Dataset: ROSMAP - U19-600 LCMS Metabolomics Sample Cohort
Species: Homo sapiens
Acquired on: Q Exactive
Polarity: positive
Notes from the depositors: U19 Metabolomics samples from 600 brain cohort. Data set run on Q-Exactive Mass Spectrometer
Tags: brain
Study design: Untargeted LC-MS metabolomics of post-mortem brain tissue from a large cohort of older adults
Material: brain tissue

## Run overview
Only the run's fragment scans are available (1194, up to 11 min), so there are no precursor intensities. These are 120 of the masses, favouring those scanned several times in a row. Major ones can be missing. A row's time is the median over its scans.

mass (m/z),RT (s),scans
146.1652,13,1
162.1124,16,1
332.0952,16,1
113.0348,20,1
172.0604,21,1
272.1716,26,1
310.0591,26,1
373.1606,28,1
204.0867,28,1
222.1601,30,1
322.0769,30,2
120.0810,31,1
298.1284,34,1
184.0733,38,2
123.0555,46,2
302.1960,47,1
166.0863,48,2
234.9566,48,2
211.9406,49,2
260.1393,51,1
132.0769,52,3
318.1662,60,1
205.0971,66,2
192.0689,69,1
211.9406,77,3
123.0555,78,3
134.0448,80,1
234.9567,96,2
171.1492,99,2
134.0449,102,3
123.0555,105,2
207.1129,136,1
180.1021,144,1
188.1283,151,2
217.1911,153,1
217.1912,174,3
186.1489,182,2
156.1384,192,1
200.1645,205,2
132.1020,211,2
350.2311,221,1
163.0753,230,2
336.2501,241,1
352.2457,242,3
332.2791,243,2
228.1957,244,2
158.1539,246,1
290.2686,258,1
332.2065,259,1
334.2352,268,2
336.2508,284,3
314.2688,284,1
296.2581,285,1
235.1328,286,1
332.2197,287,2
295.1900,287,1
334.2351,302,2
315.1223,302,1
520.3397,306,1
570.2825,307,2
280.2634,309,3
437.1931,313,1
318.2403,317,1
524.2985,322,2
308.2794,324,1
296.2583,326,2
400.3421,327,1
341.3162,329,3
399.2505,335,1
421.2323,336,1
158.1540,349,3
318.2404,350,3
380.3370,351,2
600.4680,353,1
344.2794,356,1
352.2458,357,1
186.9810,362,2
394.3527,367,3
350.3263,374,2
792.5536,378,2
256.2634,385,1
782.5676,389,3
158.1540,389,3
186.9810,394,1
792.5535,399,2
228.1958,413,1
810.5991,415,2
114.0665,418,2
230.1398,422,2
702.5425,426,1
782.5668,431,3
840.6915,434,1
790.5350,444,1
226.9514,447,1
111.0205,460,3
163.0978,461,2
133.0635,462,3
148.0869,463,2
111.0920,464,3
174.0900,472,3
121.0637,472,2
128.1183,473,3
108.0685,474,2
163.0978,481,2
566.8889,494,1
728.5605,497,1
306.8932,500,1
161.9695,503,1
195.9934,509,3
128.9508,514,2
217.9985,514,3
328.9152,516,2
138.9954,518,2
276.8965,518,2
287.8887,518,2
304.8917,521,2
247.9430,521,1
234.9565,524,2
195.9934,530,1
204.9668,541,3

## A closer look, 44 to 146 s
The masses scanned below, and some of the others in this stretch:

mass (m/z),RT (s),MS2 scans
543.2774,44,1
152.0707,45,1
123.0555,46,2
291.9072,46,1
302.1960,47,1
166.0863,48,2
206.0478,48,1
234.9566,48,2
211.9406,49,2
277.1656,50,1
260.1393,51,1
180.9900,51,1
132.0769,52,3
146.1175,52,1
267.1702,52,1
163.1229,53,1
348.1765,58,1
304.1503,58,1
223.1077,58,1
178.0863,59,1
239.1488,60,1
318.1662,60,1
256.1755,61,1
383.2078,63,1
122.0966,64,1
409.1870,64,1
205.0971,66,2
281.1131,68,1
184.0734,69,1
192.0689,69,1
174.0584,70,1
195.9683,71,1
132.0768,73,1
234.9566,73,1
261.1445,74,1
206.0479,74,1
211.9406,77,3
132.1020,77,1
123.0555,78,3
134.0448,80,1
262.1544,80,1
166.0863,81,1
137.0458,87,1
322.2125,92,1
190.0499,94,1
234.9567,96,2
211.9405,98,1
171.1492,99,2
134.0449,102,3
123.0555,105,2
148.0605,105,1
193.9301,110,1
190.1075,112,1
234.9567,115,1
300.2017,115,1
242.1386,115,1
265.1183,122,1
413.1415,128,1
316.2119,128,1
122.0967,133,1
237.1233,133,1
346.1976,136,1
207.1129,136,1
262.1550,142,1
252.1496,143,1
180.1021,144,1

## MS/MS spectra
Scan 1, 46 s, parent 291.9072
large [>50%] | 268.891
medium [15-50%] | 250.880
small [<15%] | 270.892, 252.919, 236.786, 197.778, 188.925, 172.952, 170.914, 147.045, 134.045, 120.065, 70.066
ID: Reads as inorganic or metal-containing ion. Confidence 0.80.

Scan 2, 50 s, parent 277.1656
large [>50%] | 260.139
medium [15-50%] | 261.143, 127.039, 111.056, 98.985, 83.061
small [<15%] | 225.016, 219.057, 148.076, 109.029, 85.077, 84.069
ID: Ion formula probably C14H21N4O2+. Another ion of the same compound would help confirm this. Confidence 0.74.
Assigned peaks:
83.061 C4H7N2+
85.077 C4H9N2+
109.029 C6H5O2+
111.056 C5H7N2O+
148.076 C9H10NO+
260.139 C14H18N3O2+ loss of NH3

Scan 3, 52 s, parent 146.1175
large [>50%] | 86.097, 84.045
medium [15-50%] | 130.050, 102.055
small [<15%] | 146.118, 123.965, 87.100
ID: Ion formula C7H16NO2+; adduct and structure open. Confidence 1.00.
Assigned peaks:
84.045 C4H6NO+
86.097 C5H12N+ loss of C2H4O2
102.055 C4H8NO2+ loss of C3H8
146.118 precursor

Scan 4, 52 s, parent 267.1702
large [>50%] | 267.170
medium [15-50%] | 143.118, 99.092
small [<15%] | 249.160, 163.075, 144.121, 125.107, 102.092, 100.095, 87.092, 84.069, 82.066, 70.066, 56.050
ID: Tentatively 1-(2-methoxyphenoxy)-3-piperazin-1-ylpropan-2-ol, COc1ccccc1OCC(O)CN1CCNCC1 (C14H22N2O3, [M+H]+). Confidence 0.54. Class: Phenol ethers.
Possible structures for C14H22N2O3 [M+H]+ (probability):
54% 1-(2-methoxyphenoxy)-3-piperazin-1-ylpropan-2-ol, COc1ccccc1OCC(O)CN1CCNCC1
5% 1-(4-methoxyphenoxy)-3-piperazin-1-ylpropan-2-ol, COc1ccc(OCC(O)CN2CCNCC2)cc1
4% 1-(3-methoxyphenoxy)-3-piperazin-1-ylpropan-2-ol, COc1cccc(OCC(O)CN2CCNCC2)c1
37% not listed
Assigned peaks:
56.050 C3H6N+
70.066 C4H8N+
82.066 C5H8N+
87.092 C4H11N2+
99.092 C5H11N2+
102.092 C5H12NO+
125.107 C7H13N2+
143.118 C7H15N2O+
163.075 C10H11O2+
249.160 C14H21N2O2+ loss of H2O
267.170 precursor

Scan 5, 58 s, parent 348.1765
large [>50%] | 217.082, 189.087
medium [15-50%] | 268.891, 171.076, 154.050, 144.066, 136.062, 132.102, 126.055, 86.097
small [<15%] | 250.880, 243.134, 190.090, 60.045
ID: Ion C14H26N3O7+, likely [M+H]+ of C14H25N3O7; structure open. Confidence 0.96.
Assigned peaks:
60.045 C2H6NO+
86.097 C5H12N+
126.055 C6H8NO2+
132.102 C6H14NO2+
144.066 C6H10NO3+
154.050 C7H8NO3+
171.076 C7H11N2O3+
189.087 C7H13N2O4+
217.082 C8H13N2O5+
243.134 C11H19N2O4+

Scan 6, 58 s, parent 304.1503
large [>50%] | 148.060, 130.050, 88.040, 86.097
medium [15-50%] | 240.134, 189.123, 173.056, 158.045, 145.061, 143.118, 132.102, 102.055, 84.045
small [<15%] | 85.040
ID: Ion C12H22N3O6+, likely [M+H]+ of C12H21N3O6; structure open. Confidence 0.99. Class: Polypeptides.
Possible structures for C12H21N3O6 [M+H]+ (probability):
6% Asp-Gly-Ile, CCC(C)C(NC(=O)CNC(=O)C(N)CC(=O)O)C(=O)O
6% Asp-Gly-Leu, CC(C)CC(NC(=O)CNC(=O)C(N)CC(=O)O)C(=O)O
88% not listed
Assigned peaks:
84.045 C4H6NO+
85.040 C3H5N2O+
86.097 C5H12N+
88.040 C3H6NO2+
102.055 C4H8NO2+
130.050 C5H8NO3+
132.102 C6H14NO2+
143.118 C7H15N2O+
145.061 C5H9N2O3+
148.060 C5H10NO4+
158.045 C6H8NO4+
173.056 C6H9N2O4+
189.123 C8H17N2O3+
240.134 C11H18N3O3+ loss of CH2O2 + H2O

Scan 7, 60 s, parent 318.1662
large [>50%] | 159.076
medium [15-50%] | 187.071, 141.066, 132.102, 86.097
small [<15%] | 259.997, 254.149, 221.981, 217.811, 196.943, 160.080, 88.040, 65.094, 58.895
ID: Ion C13H24N3O6+, likely [M+H]+ of C13H23N3O6; structure open. Confidence 0.98. Class: Polypeptides.
Possible structures for C13H23N3O6 [M+H]+ (probability):
18% Asp-Ala-Leu, CC(C)CC(NC(=O)C(C)NC(=O)C(N)CC(=O)O)C(=O)O
11% Asp-Ala-Ile, CCC(C)C(NC(=O)C(C)NC(=O)C(N)CC(=O)O)C(=O)O
71% not listed
Assigned peaks:
86.097 C5H12N+
88.040 C3H6NO2+
132.102 C6H14NO2+
141.066 C6H9N2O2+
159.076 C6H11N2O3+
187.071 C7H11N2O4+

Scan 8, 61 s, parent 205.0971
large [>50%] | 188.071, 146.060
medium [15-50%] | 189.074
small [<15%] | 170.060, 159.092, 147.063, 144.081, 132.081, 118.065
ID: [M+H]+, C11H12N2O2, NC(Cc1c[nH]c2ccccc12)C(=O)O, Tryptophan [level 2] Could also be O=C(O)CNCc1c[nH]c2ccccc12. Compound class: Organoheterocyclic compounds / Indoles and derivatives.
Assigned peaks:
118.065 C8H8N+ loss of C3H5NO2
132.081 C9H10N+ loss of C2H3NO2
144.081 C10H10N+ loss of CH3NO2
146.060 C9H8NO+ loss of C2H5NO
159.092 C10H11N2+ loss of CH2O2
170.060 C11H8NO+ loss of H2O + NH3
188.071 C11H10NO2+ loss of NH3

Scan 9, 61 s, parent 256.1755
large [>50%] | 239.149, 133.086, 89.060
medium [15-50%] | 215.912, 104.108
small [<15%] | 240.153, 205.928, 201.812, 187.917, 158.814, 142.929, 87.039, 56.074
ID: Ion formula C10H26NO6+; adduct and structure open. Confidence 1.00. Class: Organooxygen compounds.
Assigned peaks:
89.060 C4H9O2+
133.086 C6H13O3+
239.149 C10H23O6+ loss of NH3

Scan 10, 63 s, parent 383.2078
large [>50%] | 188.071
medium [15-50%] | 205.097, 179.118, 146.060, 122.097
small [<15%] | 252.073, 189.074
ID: Ranked ion formulas (unconfirmed): C21H27N4O3+ 0.78. Top candidate: [M+H]+ of C21H26N4O3. Under C21H27N4O3+: peaks explained: 205.097 C11H13N2O2+, 188.071 C11H10NO2+, 179.118 C10H15N2O+, 146.060 C9H8NO+, 122.097 C8H12N+. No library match.

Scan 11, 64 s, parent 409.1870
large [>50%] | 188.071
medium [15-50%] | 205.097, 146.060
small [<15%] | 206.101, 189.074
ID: Comes out with scan 8, and the two masses fit one molecule, C11H12N2O2, as [M+H]+ there and [2M+H]+ here. The ion is then C22H25N4O4+.
Assigned peaks:
146.060 C9H8NO+
188.071 C11H10NO2+
205.097 C11H13N2O2+

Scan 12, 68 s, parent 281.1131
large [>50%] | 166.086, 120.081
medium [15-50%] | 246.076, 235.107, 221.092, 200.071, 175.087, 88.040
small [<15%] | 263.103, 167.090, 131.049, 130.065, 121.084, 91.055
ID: Putatively Asp-Phe (C13H16N2O5, [M+H]+): NC(CC(=O)O)C(=O)NC(Cc1ccccc1)C(=O)O.
Assigned peaks:
88.040 C3H6NO2+
91.055 C7H7+ benzyl/tropylium
120.081 C8H10N+ phenylalanine immonium
130.065 C9H8N+
131.049 C9H7O+
166.086 C9H12NO2+
175.087 C10H11N2O+
200.071 C12H10NO2+
221.092 C11H13N2O3+ loss of C2H4O2
235.107 C12H15N2O3+ loss of CH2O2
246.076 C13H12NO4+ loss of H2O + NH3
263.103 C13H15N2O4+ loss of H2O

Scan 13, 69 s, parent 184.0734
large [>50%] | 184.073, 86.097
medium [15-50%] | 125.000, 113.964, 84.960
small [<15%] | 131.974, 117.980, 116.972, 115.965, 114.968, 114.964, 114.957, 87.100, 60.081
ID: Ion formula C5H15NO4P+; adduct and structure open. Confidence 0.96.
Assigned peaks:
60.081 C3H10N+
86.097 C5H12N+ loss of H3PO4
125.000 C2H6O4P+ loss of C3H9N
184.073 precursor

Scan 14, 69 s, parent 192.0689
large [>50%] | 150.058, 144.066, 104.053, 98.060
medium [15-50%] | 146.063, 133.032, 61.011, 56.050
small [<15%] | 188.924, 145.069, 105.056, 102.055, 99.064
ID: [M+H]+ of N-acetyl-dl-methionine (C7H13NO3S); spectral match. C(=O)(O)C(CCSC)NC(C)=O Ambiguous: CCCC(=O)NC(CS)C(=O)O fits too.
Assigned peaks:
56.050 C3H6N+
61.011 C2H5S+
98.060 C5H8NO+ loss of C2H6O2S
102.055 C4H8NO2+ loss of C3H6OS
104.053 C4H10NS+ loss of C3H4O3
133.032 C5H9O2S+ loss of C2H5NO
144.066 C6H10NO3+ loss of CH4S
146.063 C6H12NOS+ loss of CH2O2
150.058 C5H12NO2S+ loss of C2H2O

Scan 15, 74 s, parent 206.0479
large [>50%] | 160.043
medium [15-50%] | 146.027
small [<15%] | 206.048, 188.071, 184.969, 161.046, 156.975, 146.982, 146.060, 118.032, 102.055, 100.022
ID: Ion C7H12NO4S+, likely [M+H]+ of C7H11NO4S; structure open. Confidence 0.98. Class: Carboxylic acids and derivatives.
Assigned peaks:
100.022 C4H6NS+
102.055 C4H8NO2+
118.032 C4H8NOS+ loss of C3H4O3
146.027 C5H8NO2S+ loss of C2H4O2
160.043 C6H10NO2S+ loss of CH2O2
206.048 precursor

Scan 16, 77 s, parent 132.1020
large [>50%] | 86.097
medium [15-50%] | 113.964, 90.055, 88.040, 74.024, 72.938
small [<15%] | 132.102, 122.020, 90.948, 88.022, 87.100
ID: Ion C6H14NO2+, likely [M+H]+ of C6H13NO2; structure open. Confidence 0.94. Class: Carboxylic acids and derivatives.
Possible structures for C6H13NO2 [M+H]+ (probability):
13% 2-(propan-2-ylamino)propanoic acid, CC(C)NC(C)C(=O)O
7% Leucine, CC(C)CC(N)C(=O)O
80% not listed
Assigned peaks:
74.024 C2H4NO2+ loss of C4H10
86.097 C5H12N+ loss of CH2O2
88.040 C3H6NO2+ loss of C3H8
90.055 C3H8NO2+ loss of C3H6
132.102 precursor

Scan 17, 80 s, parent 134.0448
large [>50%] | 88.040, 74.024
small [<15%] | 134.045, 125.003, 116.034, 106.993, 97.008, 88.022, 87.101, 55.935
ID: Aspartic acid, NC(CC(=O)O)C(=O)O; C4H7NO4, [M+H]+. No standard was run. Confidence 0.95.
Possible structures for C4H7NO4 [M+H]+ (probability):
95% Aspartic acid, NC(CC(=O)O)C(=O)O
5% not listed
Assigned peaks:
74.024 C2H4NO2+ loss of C2H4O2
88.040 C3H6NO2+ loss of CH2O2
116.034 C4H6NO3+ loss of H2O
134.045 precursor

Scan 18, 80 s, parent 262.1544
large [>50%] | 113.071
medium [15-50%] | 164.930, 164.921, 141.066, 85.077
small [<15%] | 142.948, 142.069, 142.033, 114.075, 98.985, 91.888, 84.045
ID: Low-mass fragments fit 141.066 C6H9N2O2+, 113.071 C5H9N2O+, 85.077 C4H9N2+. No formula scored well. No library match.

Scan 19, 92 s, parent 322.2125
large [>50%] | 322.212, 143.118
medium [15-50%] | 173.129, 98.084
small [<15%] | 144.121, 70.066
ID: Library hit: O-Desarylranolazine; C17H27N3O3; [M+H]+; Cc1cccc(C)c1NC(=O)CN1CCN(CC(O)CO)CC1.
Assigned peaks:
70.066 C4H8N+
143.118 C7H15N2O+
173.129 C8H17N2O2+
322.212 precursor

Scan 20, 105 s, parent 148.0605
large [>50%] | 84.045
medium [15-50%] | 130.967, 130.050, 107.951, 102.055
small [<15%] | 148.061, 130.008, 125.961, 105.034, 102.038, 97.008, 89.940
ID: glutamic acid, NC(CCC(=O)O)C(=O)O; C5H9NO4, [M+H]+. No standard was run. Confidence 0.94. Class: Carboxylic acids and derivatives.
Possible structures for C5H9NO4 [M+H]+ (probability):
94% glutamic acid, NC(CCC(=O)O)C(=O)O
6% not listed
Assigned peaks:
84.045 C4H6NO+ loss of CH2O2 + H2O
102.055 C4H8NO2+ loss of CH2O2
130.050 C5H8NO3+ loss of H2O
148.061 precursor

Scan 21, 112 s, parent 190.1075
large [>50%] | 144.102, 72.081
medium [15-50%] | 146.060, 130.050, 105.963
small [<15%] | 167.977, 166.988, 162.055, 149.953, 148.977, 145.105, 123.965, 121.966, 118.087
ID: Ion formula C8H16NO4+; adduct and structure open. Confidence 1.00. Class: Carboxylic acids and derivatives.
Assigned peaks:
72.081 C4H10N+
118.087 C5H12NO2+ loss of C3H4O2
130.050 C5H8NO3+ loss of C3H8O
144.102 C7H14NO2+ loss of CH2O2

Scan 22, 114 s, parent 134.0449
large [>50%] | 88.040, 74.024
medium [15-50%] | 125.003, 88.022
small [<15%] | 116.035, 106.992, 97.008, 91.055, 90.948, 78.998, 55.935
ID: Aspartic acid, NC(CC(=O)O)C(=O)O; C4H7NO4, [M+H]+. No standard was run. Confidence 0.95. Class: Carboxylic acids and derivatives.
Possible structures for C4H7NO4 [M+H]+ (probability):
95% Aspartic acid, NC(CC(=O)O)C(=O)O
5% not listed
Assigned peaks:
74.024 C2H4NO2+ loss of C2H4O2
88.040 C3H6NO2+ loss of CH2O2
116.035 C4H6NO3+ loss of H2O

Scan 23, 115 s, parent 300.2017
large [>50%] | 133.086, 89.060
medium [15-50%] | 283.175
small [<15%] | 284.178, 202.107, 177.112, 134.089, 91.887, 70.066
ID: Hexaethylene glycol, OCCOCCOCCOCCOCCOCCO; C12H26O7, [M+NH4]+. No standard was run. Confidence 0.92.
Possible structures for C12H26O7 [M+NH4]+ (probability):
92% Hexaethylene glycol, OCCOCCOCCOCCOCCOCCO
8% not listed
Assigned peaks:
89.060 C4H9O2+
133.086 C6H13O3+
202.107 C9H16NO4+
283.175 C12H27O7+ loss of NH3

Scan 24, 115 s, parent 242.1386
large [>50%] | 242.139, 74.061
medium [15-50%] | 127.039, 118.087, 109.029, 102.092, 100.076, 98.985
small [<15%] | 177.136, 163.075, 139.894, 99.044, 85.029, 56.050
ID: [M+H]+ of C12H19NO4, probably 1-(2-hydroxyethylamino)-3-(2-methoxyphenoxy)propan-2-ol, COc1ccccc1OCC(O)CNCCO. Confidence 0.74. Class: Phenol ethers.
Possible structures for C12H19NO4 [M+H]+ (probability):
74% 1-(2-hydroxyethylamino)-3-(2-methoxyphenoxy)propan-2-ol, COc1ccccc1OCC(O)CNCCO
26% not listed
Assigned peaks:
56.050 C3H6N+
74.061 C3H8NO+
85.029 C4H5O2+
99.044 C5H7O2+
100.076 C5H10NO+
102.092 C5H12NO+
109.029 C6H5O2+
118.087 C5H12NO2+
127.039 C6H7O3+
163.075 C10H11O2+
242.139 precursor

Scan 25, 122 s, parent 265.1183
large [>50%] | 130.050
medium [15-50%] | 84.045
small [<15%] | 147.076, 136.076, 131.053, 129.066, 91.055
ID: Neutral formula C13H16N2O4 ([M+H]+); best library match Phenylacetylglutamine, SMILES NC(=O)CCC(NC(=O)Cc1ccccc1)C(=O)O.
Assigned peaks:
84.045 C4H6NO+
91.055 C7H7+ benzyl/tropylium
129.066 C5H9N2O2+
130.050 C5H8NO3+
136.076 C8H10NO+
147.076 C5H11N2O3+

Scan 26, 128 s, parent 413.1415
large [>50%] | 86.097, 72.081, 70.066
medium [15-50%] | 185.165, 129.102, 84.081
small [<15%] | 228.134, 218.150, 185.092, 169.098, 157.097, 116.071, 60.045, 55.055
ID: Low-mass fragments fit 169.098 C8H13N2O2+, 129.102 C6H13N2O+, 116.071 C5H10NO2+, 86.097 C5H12N+, 84.081 C5H10N+. Possible markers: 86.097 (leucine or isoleucine immonium), 84.081 (lysine or pipecolate immonium). No formula scored well. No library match.

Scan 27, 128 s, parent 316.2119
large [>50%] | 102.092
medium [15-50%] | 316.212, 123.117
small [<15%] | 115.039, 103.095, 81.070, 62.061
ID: Ion C16H30NO5+, likely [M+H]+ of C16H29NO5; structure open. Confidence 0.92. Class: Fatty Acyls.
Possible structures for C16H29NO5 [M+H]+ (probability):
11% COC(=O)CCC(=O)OCCN1C(C)(C)CC(O)CC1(C)C
3% CC1(C)CC(OC(=O)CCCC(=O)O)CC(C)(C)N1CCO (in silico)
3% COC(=O)CCC(=O)OC1CC(C)(C)N(CCO)C(C)(C)C1 (in silico)
83% not listed
Assigned peaks:
62.061 C2H8NO+
81.070 C6H9+
102.092 C5H12NO+
115.039 C5H7O3+
123.117 C9H15+
316.212 precursor

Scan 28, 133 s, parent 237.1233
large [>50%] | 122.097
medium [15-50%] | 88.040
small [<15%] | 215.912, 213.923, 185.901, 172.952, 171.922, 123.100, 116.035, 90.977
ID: Ion C12H17N2O3+, likely [M+H]+ of C12H16N2O3; structure open. Confidence 0.94.
Assigned peaks:
88.040 C3H6NO2+
116.035 C4H6NO3+
122.097 C8H12N+

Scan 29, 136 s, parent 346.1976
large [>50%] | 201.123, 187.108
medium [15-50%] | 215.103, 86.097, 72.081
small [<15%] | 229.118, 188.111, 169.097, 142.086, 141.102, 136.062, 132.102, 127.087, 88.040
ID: Ion C15H28N3O6+, likely [M+H]+ of C15H27N3O6; structure open. Confidence 0.96. Class: Polypeptides.
Possible structures for C15H27N3O6 [M+H]+ (probability):
9% Val-Asp-Ile, CCC(C)C(NC(=O)C(CC(=O)O)NC(=O)C(N)C(C)C)C(=O)O
7% Val-Asp-Leu, CC(C)CC(NC(=O)C(CC(=O)O)NC(=O)C(N)C(C)C)C(=O)O
84% not listed
Assigned peaks:
72.081 C4H10N+
86.097 C5H12N+
88.040 C3H6NO2+
127.087 C6H11N2O+
132.102 C6H14NO2+
141.102 C7H13N2O+
142.086 C7H12NO2+
169.097 C8H13N2O2+
187.108 C8H15N2O3+
201.123 C9H17N2O3+
215.103 C9H15N2O4+
229.118 C10H17N2O4+

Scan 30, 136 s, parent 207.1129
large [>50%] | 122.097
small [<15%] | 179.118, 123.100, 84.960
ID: Ion C11H15N2O2+, likely [M+H]+ of C11H14N2O2; structure open. Confidence 0.87.
Assigned peaks:
122.097 C8H12N+ loss of C3H3NO2
179.118 C10H15N2O+ loss of CO

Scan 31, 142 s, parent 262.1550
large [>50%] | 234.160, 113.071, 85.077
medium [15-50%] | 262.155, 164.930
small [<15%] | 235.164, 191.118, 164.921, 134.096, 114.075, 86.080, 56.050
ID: Ion C14H20N3O2+, likely [M+H]+ of C14H19N3O2; structure open. Confidence 0.96. Class: Carboxylic acids and derivatives.
Assigned peaks:
56.050 C3H6N+
85.077 C4H9N2+
113.071 C5H9N2O+
134.096 C9H12N+
191.118 C11H15N2O+ loss of C3H5NO
234.160 C13H20N3O+ loss of CO
262.155 precursor

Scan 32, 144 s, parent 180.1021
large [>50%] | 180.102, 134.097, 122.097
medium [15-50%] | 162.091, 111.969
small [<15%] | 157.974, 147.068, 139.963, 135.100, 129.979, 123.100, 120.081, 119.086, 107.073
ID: Ion C10H14NO2+, likely [M+H]+ of C10H13NO2; structure open. Confidence 0.99. Class: Benzene and substituted derivatives.
Assigned peaks:
119.086 C9H11+ loss of CH3NO2
120.081 C8H10N+ loss of C2H4O2
122.097 C8H12N+ loss of C2H2O2
134.097 C9H12N+ loss of CH2O2
147.068 C9H9NO+•
162.091 C10H12NO+ loss of H2O
180.102 precursor

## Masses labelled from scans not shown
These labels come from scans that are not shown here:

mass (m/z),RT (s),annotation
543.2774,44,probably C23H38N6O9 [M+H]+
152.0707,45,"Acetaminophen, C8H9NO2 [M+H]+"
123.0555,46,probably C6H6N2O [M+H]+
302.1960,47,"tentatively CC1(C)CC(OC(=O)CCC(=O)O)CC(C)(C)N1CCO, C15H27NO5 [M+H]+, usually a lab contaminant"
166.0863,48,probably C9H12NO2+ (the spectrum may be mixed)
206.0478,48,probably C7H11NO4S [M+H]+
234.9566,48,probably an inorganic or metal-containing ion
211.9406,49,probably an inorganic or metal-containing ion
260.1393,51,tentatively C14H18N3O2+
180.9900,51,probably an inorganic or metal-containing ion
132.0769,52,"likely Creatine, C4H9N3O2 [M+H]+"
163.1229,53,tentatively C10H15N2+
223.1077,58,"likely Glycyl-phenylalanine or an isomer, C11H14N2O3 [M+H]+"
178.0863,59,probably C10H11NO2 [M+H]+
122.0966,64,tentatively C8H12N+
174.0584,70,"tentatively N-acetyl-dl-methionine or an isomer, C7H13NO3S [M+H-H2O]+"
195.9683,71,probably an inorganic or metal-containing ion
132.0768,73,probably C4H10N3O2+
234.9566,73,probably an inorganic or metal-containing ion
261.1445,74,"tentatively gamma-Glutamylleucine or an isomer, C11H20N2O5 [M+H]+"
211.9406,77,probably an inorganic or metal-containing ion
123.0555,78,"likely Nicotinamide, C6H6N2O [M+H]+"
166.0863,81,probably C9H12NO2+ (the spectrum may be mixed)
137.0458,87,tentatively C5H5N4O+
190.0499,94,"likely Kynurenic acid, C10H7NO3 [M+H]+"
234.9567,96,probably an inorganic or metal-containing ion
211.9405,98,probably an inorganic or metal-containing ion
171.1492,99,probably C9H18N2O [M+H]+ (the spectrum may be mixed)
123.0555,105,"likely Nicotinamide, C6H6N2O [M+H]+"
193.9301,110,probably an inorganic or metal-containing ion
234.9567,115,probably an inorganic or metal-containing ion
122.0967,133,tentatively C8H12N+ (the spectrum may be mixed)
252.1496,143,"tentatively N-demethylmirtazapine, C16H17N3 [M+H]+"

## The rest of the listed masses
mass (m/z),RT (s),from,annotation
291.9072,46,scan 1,probably an inorganic or metal-containing ion
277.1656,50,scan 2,tentatively C14H21N4O2+
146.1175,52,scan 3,C7H16NO2+
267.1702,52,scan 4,"tentatively 1-(2-methoxyphenoxy)-3-piperazin-1-ylpropan-2-ol, C14H22N2O3 [M+H]+"
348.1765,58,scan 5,probably C14H25N3O7 [M+H]+
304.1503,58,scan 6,probably C12H21N3O6 [M+H]+
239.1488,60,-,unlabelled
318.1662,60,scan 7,probably C13H23N3O6 [M+H]+
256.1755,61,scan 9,C10H26NO6+
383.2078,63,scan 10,unlabelled
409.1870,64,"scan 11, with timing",probably [2M+H]+ of the molecule that gives 205.0971 (putatively Tryptophan or an isomer)
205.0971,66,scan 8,"putatively Tryptophan or an isomer, C11H12N2O2 [M+H]+"
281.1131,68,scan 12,"putatively Asp-Phe, C13H16N2O5 [M+H]+"
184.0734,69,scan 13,C5H15NO4P+
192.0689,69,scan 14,"putatively N-acetyl-dl-methionine or an isomer, C7H13NO3S [M+H]+"
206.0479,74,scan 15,probably C7H11NO4S [M+H]+
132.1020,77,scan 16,probably C6H13NO2 [M+H]+
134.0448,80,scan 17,"Aspartic acid, C4H7NO4 [M+H]+"
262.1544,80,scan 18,unlabelled
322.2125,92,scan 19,"putatively O-Desarylranolazine, C17H27N3O3 [M+H]+"
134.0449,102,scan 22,"Aspartic acid, C4H7NO4 [M+H]+"
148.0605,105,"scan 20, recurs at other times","glutamic acid, C5H9NO4 [M+H]+ (perhaps background, or a peak's tail)"
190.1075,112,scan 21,C8H16NO4+
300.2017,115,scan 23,"Hexaethylene glycol, C12H26O7 [M+NH4]+, usually a lab contaminant"
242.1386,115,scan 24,"likely 1-(2-hydroxyethylamino)-3-(2-methoxyphenoxy)propan-2-ol, C12H19NO4 [M+H]+"
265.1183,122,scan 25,"putatively Phenylacetylglutamine, C13H16N2O4 [M+H]+"
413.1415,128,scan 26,unlabelled
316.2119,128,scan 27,probably C16H29NO5 [M+H]+
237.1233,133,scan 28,probably C12H16N2O3 [M+H]+
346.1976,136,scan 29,probably C15H27N3O6 [M+H]+
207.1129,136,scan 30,probably C11H14N2O2 [M+H]+
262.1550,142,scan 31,probably C14H19N3O2 [M+H]+
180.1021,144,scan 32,probably C10H13NO2 [M+H]+

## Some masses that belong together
- At 66 s, 2 masses probably come from one molecule, putatively Tryptophan or an isomer (C11H12N2O2): 205.0971 [M+H]+ and 409.1870 [2M+H]+.